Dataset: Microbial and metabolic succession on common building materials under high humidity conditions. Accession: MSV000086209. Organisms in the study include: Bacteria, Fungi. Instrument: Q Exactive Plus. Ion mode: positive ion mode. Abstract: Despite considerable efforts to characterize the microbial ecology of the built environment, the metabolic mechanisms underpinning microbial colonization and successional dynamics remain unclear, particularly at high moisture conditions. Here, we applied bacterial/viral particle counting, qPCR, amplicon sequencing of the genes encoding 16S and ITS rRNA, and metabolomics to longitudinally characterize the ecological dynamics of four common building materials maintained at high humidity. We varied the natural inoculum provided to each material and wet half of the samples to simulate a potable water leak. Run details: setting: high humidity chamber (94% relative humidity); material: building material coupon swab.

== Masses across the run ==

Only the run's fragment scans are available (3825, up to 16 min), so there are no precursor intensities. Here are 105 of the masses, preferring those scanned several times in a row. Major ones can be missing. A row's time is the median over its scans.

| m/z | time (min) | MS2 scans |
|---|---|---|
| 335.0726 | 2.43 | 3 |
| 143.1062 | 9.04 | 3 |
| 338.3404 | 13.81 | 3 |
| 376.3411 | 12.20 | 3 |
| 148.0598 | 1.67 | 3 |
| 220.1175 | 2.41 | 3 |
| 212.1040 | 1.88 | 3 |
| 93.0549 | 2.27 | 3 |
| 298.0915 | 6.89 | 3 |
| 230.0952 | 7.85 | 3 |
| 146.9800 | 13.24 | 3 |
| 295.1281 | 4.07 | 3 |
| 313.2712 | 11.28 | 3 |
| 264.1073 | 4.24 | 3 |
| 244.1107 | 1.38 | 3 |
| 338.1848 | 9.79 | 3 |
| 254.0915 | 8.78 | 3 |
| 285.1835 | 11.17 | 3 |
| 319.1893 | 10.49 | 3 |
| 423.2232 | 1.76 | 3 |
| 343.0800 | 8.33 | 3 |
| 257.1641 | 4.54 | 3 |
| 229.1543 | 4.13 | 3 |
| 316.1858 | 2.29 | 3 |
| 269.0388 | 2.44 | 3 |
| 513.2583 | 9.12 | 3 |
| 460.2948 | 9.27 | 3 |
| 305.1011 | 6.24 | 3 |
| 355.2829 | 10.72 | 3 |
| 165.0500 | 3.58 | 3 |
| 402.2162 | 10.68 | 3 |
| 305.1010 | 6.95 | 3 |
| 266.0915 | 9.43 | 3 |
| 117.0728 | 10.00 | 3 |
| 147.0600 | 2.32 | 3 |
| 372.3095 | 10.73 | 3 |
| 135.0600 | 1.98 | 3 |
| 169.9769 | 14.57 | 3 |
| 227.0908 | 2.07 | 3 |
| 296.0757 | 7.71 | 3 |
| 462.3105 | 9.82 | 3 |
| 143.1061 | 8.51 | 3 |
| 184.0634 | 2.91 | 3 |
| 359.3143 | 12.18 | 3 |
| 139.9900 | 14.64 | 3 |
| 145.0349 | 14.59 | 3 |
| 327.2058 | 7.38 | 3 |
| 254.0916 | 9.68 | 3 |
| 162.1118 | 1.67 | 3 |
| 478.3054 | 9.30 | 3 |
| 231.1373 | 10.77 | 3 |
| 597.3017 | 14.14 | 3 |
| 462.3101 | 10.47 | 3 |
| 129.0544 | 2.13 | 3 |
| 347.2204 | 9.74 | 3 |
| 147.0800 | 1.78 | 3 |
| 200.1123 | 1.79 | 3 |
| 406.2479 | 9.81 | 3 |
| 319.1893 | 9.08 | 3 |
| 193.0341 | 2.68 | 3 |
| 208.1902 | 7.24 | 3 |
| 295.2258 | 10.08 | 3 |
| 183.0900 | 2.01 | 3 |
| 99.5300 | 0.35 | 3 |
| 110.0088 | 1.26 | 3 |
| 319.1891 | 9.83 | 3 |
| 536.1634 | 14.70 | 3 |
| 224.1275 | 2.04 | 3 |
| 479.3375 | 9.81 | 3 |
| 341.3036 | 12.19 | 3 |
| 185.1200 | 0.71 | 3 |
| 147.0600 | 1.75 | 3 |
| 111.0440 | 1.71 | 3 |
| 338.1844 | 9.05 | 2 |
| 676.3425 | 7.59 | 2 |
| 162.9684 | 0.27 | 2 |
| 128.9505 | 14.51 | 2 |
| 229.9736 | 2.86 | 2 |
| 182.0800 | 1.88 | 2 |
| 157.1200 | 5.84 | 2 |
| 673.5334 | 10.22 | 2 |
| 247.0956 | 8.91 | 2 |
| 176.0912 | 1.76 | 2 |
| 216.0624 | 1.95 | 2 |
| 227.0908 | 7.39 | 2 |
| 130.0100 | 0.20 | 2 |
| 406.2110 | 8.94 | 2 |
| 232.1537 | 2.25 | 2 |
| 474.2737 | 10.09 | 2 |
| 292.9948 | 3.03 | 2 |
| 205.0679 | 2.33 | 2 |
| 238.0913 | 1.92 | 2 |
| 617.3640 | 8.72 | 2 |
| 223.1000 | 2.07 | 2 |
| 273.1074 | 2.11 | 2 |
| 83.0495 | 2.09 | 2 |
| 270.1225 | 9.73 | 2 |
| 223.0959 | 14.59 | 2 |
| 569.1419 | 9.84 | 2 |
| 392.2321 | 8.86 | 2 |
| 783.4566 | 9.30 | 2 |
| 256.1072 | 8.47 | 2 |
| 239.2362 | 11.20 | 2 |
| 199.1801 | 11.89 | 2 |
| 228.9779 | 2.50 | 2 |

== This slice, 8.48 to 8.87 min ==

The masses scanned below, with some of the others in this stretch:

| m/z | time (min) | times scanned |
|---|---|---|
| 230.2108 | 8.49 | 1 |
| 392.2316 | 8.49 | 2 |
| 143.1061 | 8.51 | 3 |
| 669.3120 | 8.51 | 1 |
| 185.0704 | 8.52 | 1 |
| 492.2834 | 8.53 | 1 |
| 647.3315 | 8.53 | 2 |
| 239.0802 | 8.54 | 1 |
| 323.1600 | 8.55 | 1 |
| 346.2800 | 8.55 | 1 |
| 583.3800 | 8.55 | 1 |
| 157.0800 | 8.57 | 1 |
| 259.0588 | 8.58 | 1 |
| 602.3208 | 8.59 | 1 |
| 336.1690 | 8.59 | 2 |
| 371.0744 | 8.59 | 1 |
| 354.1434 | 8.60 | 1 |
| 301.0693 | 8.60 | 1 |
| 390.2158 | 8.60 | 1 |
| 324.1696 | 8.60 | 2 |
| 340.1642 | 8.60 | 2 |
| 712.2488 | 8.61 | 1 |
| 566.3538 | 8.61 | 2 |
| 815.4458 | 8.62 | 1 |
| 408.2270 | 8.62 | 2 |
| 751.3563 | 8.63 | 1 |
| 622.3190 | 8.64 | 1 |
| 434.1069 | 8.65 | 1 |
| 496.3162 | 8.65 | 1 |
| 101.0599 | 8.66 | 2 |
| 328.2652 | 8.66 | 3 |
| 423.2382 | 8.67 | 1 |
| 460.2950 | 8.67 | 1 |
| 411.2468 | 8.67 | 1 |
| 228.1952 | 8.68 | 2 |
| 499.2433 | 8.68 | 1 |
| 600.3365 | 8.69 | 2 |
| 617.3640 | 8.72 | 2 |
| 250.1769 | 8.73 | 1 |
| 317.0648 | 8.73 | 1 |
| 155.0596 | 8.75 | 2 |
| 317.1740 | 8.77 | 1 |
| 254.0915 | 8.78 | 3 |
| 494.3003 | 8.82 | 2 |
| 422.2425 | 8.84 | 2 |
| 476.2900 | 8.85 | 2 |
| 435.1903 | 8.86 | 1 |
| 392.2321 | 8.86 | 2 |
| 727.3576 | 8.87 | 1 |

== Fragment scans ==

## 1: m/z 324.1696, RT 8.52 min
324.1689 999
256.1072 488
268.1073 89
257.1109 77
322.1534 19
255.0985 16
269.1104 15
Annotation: Composition C19H22N3O2+; not identified further. Likely class: Carboxylic acids and derivatives.
Peak formulas, by exact mass: 324.1689: precursor | 268.1073: C15H14N3O2+ loss of C4H8 | 256.1072: C14H14N3O2+ loss of C5H8

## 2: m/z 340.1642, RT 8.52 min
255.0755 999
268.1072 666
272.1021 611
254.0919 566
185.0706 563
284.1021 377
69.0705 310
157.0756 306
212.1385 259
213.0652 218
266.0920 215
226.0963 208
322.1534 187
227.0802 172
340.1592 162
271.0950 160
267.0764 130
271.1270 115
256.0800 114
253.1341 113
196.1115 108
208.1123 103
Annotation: Ion C19H22N3O3+, likely [M+H]+ of C19H21N3O3; structure open.
Ranked candidates for C19H21N3O3 [M+H]+: C=CC(C)(C)c1[nH]c2ccccc2c1C=C1NC(=O)C(C)(O)NC1=O, p=0.15 | Cristatumin A, C=CC(C)(C)c1[nH]c2ccccc2c1C=C1NC(=O)C(CO)NC1=O, p=0.06 | something else, p=0.79
Peak formulas, by exact mass: 284.1021: C15H14N3O3+ loss of C4H8 | 272.1021: C14H14N3O3+ loss of C5H8 | 271.0950: C14H13N3O3+• | 268.1072: C15H14N3O2+ loss of C4H8O | 267.0764: C15H11N2O3+ loss of C4H11N | 266.0920: C15H12N3O2+ loss of C4H10O | 255.0755: C14H11N2O3+ loss of C5H11N | 254.0919: C14H12N3O2+ loss of C5H10O | 253.1341: C16H17N2O+ loss of C3H5NO2 | 213.0652: C12H9N2O2+ loss of C7H13NO | 208.1123: C15H14N+ loss of C4H8N2O3 | 196.1115: C14H14N+ loss of C5H8N2O3 | 185.0706: C11H9N2O+ loss of C8H13NO2 | 157.0756: C10H9N2+ loss of C9H13NO3 | 69.0705: C5H9+

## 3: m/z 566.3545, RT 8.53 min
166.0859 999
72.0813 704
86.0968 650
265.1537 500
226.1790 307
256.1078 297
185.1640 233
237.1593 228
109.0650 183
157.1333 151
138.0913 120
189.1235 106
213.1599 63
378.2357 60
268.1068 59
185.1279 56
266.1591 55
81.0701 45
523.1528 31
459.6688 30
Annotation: Best ion formula, uncertain: C28H48N5O7+.
Peak formulas, by exact mass: 378.2357: C15H32N5O6+ loss of C13H16O | 268.1068: C15H14N3O2+ | 265.1537: C14H21N2O3+ | 256.1078: C14H14N3O2+ | 237.1593: C13H21N2O2+ | 213.1599: C11H21N2O2+ | 189.1235: C8H17N2O3+ | 185.1640: C10H21N2O+ | 185.1279: C9H17N2O2+ | 166.0859: C9H12NO2+ | 157.1333: C8H17N2O+ | 138.0913: C8H12NO+ | 109.0650: C7H9O+ | 86.0968: C5H12N+ | 81.0701: C6H9+ | 72.0813: C4H10N+

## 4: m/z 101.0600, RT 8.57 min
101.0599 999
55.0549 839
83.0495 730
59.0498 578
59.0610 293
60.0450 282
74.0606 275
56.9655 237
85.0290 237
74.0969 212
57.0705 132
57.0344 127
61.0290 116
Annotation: [M+H]+ of C5H8O2; probably 5-valerolactone, O=C1CCCCO1 or a near isomer.
Ranked candidates for C5H8O2 [M+H]+: 5-valerolactone, O=C1CCCCO1, p=0.48 | pent-3-enoic acid, CC=CCC(=O)O, p=0.05 | Gamma-Valerolactone, CC1CCC(=O)O1, p=0.05 | 3,3-Dimethylacrylic acid, CC(C)=CC(=O)O, p=0.05 | something else, p=0.37
Peak formulas, by exact mass: 101.0599: precursor | 85.0290: C4H5O2+ loss of CH4 | 83.0495: C5H7O+ loss of H2O | 61.0290: C2H5O2+ loss of C3H4 | 59.0498: C3H7O+ loss of C2H2O | 57.0705: C4H9+ loss of CO2 | 57.0344: C3H5O+ loss of C2H4O | 55.0549: C4H7+ loss of CH2O2

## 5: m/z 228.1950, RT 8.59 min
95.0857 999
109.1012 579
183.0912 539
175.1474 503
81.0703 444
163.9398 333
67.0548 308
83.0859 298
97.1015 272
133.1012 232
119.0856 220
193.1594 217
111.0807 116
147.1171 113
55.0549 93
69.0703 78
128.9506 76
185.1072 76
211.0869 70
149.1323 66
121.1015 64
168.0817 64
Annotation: Composition C13H26NO2+; not identified further.
Peak formulas, by exact mass: 193.1594: C13H21O+ loss of H2O + NH3 | 175.1474: C13H19+ loss of 2 H2O + NH3 | 149.1323: C11H17+ | 147.1171: C11H15+ | 133.1012: C10H13+ | 121.1015: C9H13+ | 119.0856: C9H11+ | 111.0807: C7H11O+ loss of C6H15NO | 109.1012: C8H13+ loss of C5H13NO2 | 97.1015: C7H13+ loss of C6H13NO2 | 95.0857: C7H11+ loss of C6H15NO2 | 83.0859: C6H11+ loss of C7H15NO2 | 81.0703: C6H9+ loss of C7H17NO2 | 69.0703: C5H9+ loss of C8H17NO2 | 67.0548: C5H7+ loss of C8H19NO2 | 55.0549: C4H7+ loss of C9H19NO2

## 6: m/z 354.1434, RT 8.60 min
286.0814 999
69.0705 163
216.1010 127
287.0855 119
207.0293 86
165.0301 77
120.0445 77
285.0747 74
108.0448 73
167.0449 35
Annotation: Ion C19H20N3O4+, likely [M+H]+ of C19H19N3O4; structure open.
Peak formulas, by exact mass: 286.0814: C14H12N3O4+ loss of C5H8 | 216.1010: C13H14NO2+ loss of C6H6N2O2 | 165.0301: C7H5N2O3+ loss of C12H15NO | 120.0445: C7H6NO+ | 108.0448: C6H6NO+ | 69.0705: C5H9+

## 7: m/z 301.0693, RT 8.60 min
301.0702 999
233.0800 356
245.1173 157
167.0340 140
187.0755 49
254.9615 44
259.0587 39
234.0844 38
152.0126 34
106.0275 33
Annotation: Composition C16H13O6+; not identified further.
Peak formulas, by exact mass: 301.0702: precursor | 187.0755: C12H11O2+ loss of C4H2O4 | 167.0340: C8H7O4+ loss of C8H6O2

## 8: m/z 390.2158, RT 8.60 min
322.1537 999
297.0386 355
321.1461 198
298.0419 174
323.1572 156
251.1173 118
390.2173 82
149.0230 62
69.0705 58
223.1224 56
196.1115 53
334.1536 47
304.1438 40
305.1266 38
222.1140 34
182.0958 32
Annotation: Ion C24H28N3O2+, likely [M+H]+ of C24H27N3O2; structure open.
Peak formulas, by exact mass: 390.2173: precursor | 334.1536: C20H20N3O2+ loss of C4H8 | 322.1537: C19H20N3O2+ loss of C5H8 | 321.1461: C19H19N3O2+• | 304.1438: C19H18N3O+ loss of C5H10O | 251.1173: C16H15N2O+ loss of C8H13NO | 223.1224: C15H15N2+ loss of C9H13NO2 | 196.1115: C14H14N+ loss of C10H14N2O2 | 69.0705: C5H9+

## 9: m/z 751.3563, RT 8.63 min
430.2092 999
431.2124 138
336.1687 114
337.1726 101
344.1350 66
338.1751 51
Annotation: Tentative formulas, best first: C44H51N2O9+ 0.09.

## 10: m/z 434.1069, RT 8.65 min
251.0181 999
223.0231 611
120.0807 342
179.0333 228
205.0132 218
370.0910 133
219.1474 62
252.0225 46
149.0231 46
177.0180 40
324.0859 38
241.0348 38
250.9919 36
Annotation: Mass differences fit CH2O2 + H2O to 370.0910. Fragments with one fitting formula: 120.0807 C8H10N+.

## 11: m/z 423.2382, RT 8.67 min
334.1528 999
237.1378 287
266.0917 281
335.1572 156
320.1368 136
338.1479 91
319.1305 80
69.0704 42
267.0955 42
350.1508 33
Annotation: Composition C24H31N4O3+; not identified further. This ion alone may not settle the call.

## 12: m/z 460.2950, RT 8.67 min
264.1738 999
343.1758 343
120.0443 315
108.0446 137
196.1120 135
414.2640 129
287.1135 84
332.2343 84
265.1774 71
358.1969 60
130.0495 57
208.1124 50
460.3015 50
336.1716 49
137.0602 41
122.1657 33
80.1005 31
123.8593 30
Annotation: Best ion formula, uncertain: C29H38N3O2+. A better scan would help confirm this.
Peak formulas, by exact mass: 336.1716: C20H22N3O2+ loss of C9H16 | 332.2343: C19H30N3O2+ loss of C10H8 | 264.1738: C19H22N+ loss of C10H16N2O2 | 208.1124: C15H14N+ | 196.1120: C14H14N+ | 137.0602: C8H9O2+ | 120.0443: C7H6NO+ | 108.0446: C6H6NO+

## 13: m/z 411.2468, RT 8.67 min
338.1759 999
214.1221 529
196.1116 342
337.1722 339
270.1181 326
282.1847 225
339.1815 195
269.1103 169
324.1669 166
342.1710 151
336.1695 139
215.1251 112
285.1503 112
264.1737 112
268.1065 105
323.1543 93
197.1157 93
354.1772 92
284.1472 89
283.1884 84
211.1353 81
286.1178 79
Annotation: Unknown.

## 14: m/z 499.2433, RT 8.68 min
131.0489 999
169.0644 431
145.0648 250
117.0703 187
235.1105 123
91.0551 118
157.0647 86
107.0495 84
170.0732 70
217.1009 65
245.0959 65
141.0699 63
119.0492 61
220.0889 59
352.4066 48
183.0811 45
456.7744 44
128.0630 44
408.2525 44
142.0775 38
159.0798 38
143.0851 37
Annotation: Fragments with one fitting formula: 141.0699 C11H9+, 117.0703 C9H9+, 107.0495 C7H7O+.

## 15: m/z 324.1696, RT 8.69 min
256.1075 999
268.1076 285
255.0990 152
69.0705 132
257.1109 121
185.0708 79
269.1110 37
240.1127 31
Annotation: neoechinulin A, C19H21N3O2, [M+H]+, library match (level 2). SMILES C1(=O)NC(C)C(=O)NC1=Cc1c(C(C)(C)C=C)[nH]c2ccccc12 Could also be C=CC(C)(C)c1[nH]c2ccccc2c1Cc1[nH]c(=O)c(C)nc1O. Belongs to Organic acids and derivatives / Carboxylic acids and derivatives.
Peak formulas, by exact mass: 268.1076: C15H14N3O2+ loss of C4H8 | 256.1075: C14H14N3O2+ loss of C5H8 | 240.1127: C14H14N3O+ loss of C5H8O | 185.0708: C11H9N2O+ loss of C8H13NO | 69.0705: C5H9+

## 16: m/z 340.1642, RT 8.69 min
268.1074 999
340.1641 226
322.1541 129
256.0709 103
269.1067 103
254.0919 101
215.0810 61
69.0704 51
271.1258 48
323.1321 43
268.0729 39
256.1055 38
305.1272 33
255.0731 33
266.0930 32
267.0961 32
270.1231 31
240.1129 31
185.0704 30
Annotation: Best ion formula, uncertain: C19H22N3O3+.
Peak formulas, by exact mass: 340.1641: precursor | 322.1541: C19H20N3O2+ loss of H2O | 269.1067: C19H13N2+ | 268.1074: C15H14N3O2+ loss of C4H8O | 256.0709: C13H10N3O3+ loss of C6H12 | 254.0919: C14H12N3O2+ loss of C5H10O | 215.0810: C12H11N2O2+ loss of C7H11NO | 69.0704: C5H9+

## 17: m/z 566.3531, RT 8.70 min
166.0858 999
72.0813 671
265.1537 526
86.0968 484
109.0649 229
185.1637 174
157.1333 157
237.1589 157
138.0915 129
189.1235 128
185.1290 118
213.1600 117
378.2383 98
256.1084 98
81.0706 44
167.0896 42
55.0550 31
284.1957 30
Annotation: Best ion formula, uncertain: C28H48N5O7+.
Peak formulas, by exact mass: 378.2383: C20H32N3O4+ loss of C8H16N2O3 | 265.1537: C14H21N2O3+ | 256.1084: C14H14N3O2+ | 237.1589: C13H21N2O2+ | 213.1600: C11H21N2O2+ | 189.1235: C8H17N2O3+ | 185.1290: C9H17N2O2+ | 166.0858: C9H12NO2+ | 157.1333: C8H17N2O+ | 138.0915: C8H12NO+ | 109.0649: C7H9O+ | 86.0968: C5H12N+ | 81.0706: C6H9+ | 72.0813: C4H10N+

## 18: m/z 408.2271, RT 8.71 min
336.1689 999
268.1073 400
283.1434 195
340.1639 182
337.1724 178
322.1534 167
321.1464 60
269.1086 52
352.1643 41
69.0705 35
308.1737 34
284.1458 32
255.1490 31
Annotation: Ion C24H30N3O3+, likely [M+H]+ of C24H29N3O3; structure open.

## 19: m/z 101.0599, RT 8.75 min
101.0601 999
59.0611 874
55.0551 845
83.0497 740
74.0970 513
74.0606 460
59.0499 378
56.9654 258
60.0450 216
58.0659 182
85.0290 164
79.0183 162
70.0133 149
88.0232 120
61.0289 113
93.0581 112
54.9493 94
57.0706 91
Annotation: Composition C5H9O2+; not identified further.

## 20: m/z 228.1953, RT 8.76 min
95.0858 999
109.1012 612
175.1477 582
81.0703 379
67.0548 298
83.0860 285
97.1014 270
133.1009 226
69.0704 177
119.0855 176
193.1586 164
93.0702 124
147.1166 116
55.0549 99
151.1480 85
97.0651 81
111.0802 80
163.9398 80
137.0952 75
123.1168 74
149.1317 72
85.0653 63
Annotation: Composition C13H26NO2+; not identified further. Likely class: Fatty Acyls.
Peak formulas, by exact mass: 193.1586: C13H21O+ loss of H2O + NH3 | 175.1477: C13H19+ loss of 2 H2O + NH3 | 151.1480: C11H19+ loss of C2H7NO2 | 149.1317: C11H17+ | 147.1166: C11H15+ | 133.1009: C10H13+ | 123.1168: C9H15+ loss of C4H11NO2 | 119.0855: C9H11+ | 111.0802: C7H11O+ loss of C6H15NO | 109.1012: C8H13+ loss of C5H13NO2 | 97.1014: C7H13+ loss of C6H13NO2 | 97.0651: C6H9O+ loss of C7H17NO | 95.0858: C7H11+ loss of C6H15NO2 | 93.0702: C7H9+ | 85.0653: C5H9O+ loss of C8H17NO | 83.0860: C6H11+ loss of C7H15NO2 | 81.0703: C6H9+ loss of C7H17NO2 | 69.0704: C5H9+ loss of C8H17NO2 | 67.0548: C5H7+ loss of C8H19NO2 | 55.0549: C4H7+ loss of C9H19NO2

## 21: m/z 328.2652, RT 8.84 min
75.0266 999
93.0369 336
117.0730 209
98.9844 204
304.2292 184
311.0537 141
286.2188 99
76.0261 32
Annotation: Tentative formulas, best first: C19H38NOS+ 0.28.

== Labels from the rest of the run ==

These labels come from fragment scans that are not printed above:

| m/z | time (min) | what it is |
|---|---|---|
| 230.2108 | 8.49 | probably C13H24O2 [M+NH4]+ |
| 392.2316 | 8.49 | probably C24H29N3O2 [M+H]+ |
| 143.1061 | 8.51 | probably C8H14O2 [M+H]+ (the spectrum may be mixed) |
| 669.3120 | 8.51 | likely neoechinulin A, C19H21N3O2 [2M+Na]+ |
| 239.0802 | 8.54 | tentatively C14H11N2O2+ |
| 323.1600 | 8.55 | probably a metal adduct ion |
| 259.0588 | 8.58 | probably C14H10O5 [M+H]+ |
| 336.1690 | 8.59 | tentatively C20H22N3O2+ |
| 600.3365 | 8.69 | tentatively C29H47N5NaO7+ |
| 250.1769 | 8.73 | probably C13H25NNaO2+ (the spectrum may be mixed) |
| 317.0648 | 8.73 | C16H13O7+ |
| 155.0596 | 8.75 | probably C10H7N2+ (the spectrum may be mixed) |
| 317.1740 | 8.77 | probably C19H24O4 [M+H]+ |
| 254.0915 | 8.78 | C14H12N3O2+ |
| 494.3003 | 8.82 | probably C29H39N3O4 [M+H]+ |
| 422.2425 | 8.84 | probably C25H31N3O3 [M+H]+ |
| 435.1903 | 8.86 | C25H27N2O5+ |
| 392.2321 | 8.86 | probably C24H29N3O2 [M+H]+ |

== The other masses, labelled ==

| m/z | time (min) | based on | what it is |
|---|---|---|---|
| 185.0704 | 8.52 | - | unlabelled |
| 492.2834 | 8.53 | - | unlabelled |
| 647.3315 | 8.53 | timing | probably [2M+H]+ of the molecule that gives 324.1696 (putatively neoechinulin A or an isomer) |
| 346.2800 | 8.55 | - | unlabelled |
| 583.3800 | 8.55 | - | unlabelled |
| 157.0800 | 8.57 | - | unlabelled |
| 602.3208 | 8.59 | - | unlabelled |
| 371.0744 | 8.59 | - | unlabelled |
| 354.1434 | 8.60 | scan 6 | probably C19H19N3O4 [M+H]+ |
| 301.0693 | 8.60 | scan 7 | C16H13O6+ |
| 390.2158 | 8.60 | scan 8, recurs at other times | probably C24H27N3O2 [M+H]+ (perhaps background, or a peak's tail) |
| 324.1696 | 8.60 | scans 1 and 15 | putatively neoechinulin A or an isomer, C19H21N3O2 [M+H]+ |
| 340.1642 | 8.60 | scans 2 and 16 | probably C19H21N3O3 [M+H]+ |
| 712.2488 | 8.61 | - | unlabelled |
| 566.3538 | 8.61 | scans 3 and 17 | tentatively C28H48N5O7+ |
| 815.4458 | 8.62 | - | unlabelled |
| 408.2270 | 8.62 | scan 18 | probably C24H29N3O3 [M+H]+ |
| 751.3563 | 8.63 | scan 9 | unlabelled |
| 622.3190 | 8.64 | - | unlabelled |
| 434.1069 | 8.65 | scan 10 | unlabelled |
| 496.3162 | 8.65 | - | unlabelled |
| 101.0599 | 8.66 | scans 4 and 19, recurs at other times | likely 5-valerolactone or an isomer, C5H8O2 [M+H]+ (perhaps background, or a peak's tail) |
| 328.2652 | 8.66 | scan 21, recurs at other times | unlabelled (perhaps background, or a peak's tail) |
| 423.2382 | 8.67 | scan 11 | probably C24H31N4O3+ |
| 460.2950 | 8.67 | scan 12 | tentatively C29H38N3O2+ |
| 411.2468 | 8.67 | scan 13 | unlabelled |
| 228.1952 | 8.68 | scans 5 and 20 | C13H26NO2+ |
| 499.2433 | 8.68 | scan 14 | unlabelled |
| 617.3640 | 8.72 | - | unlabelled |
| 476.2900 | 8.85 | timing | probably [M+H-H2O]+ of the molecule that gives 494.3003 (C29H39N3O4) |
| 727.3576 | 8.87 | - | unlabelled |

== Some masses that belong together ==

- At 8.60 min, 2 masses probably come from one molecule, putatively neoechinulin A or an isomer (C19H21N3O2): 324.1696 [M+H]+ and 647.3315 [2M+H]+.
- At 8.82 min, 2 masses probably come from one molecule, C29H39N3O4: 494.3003 [M+H]+ and 476.2900 [M+H-H2O]+.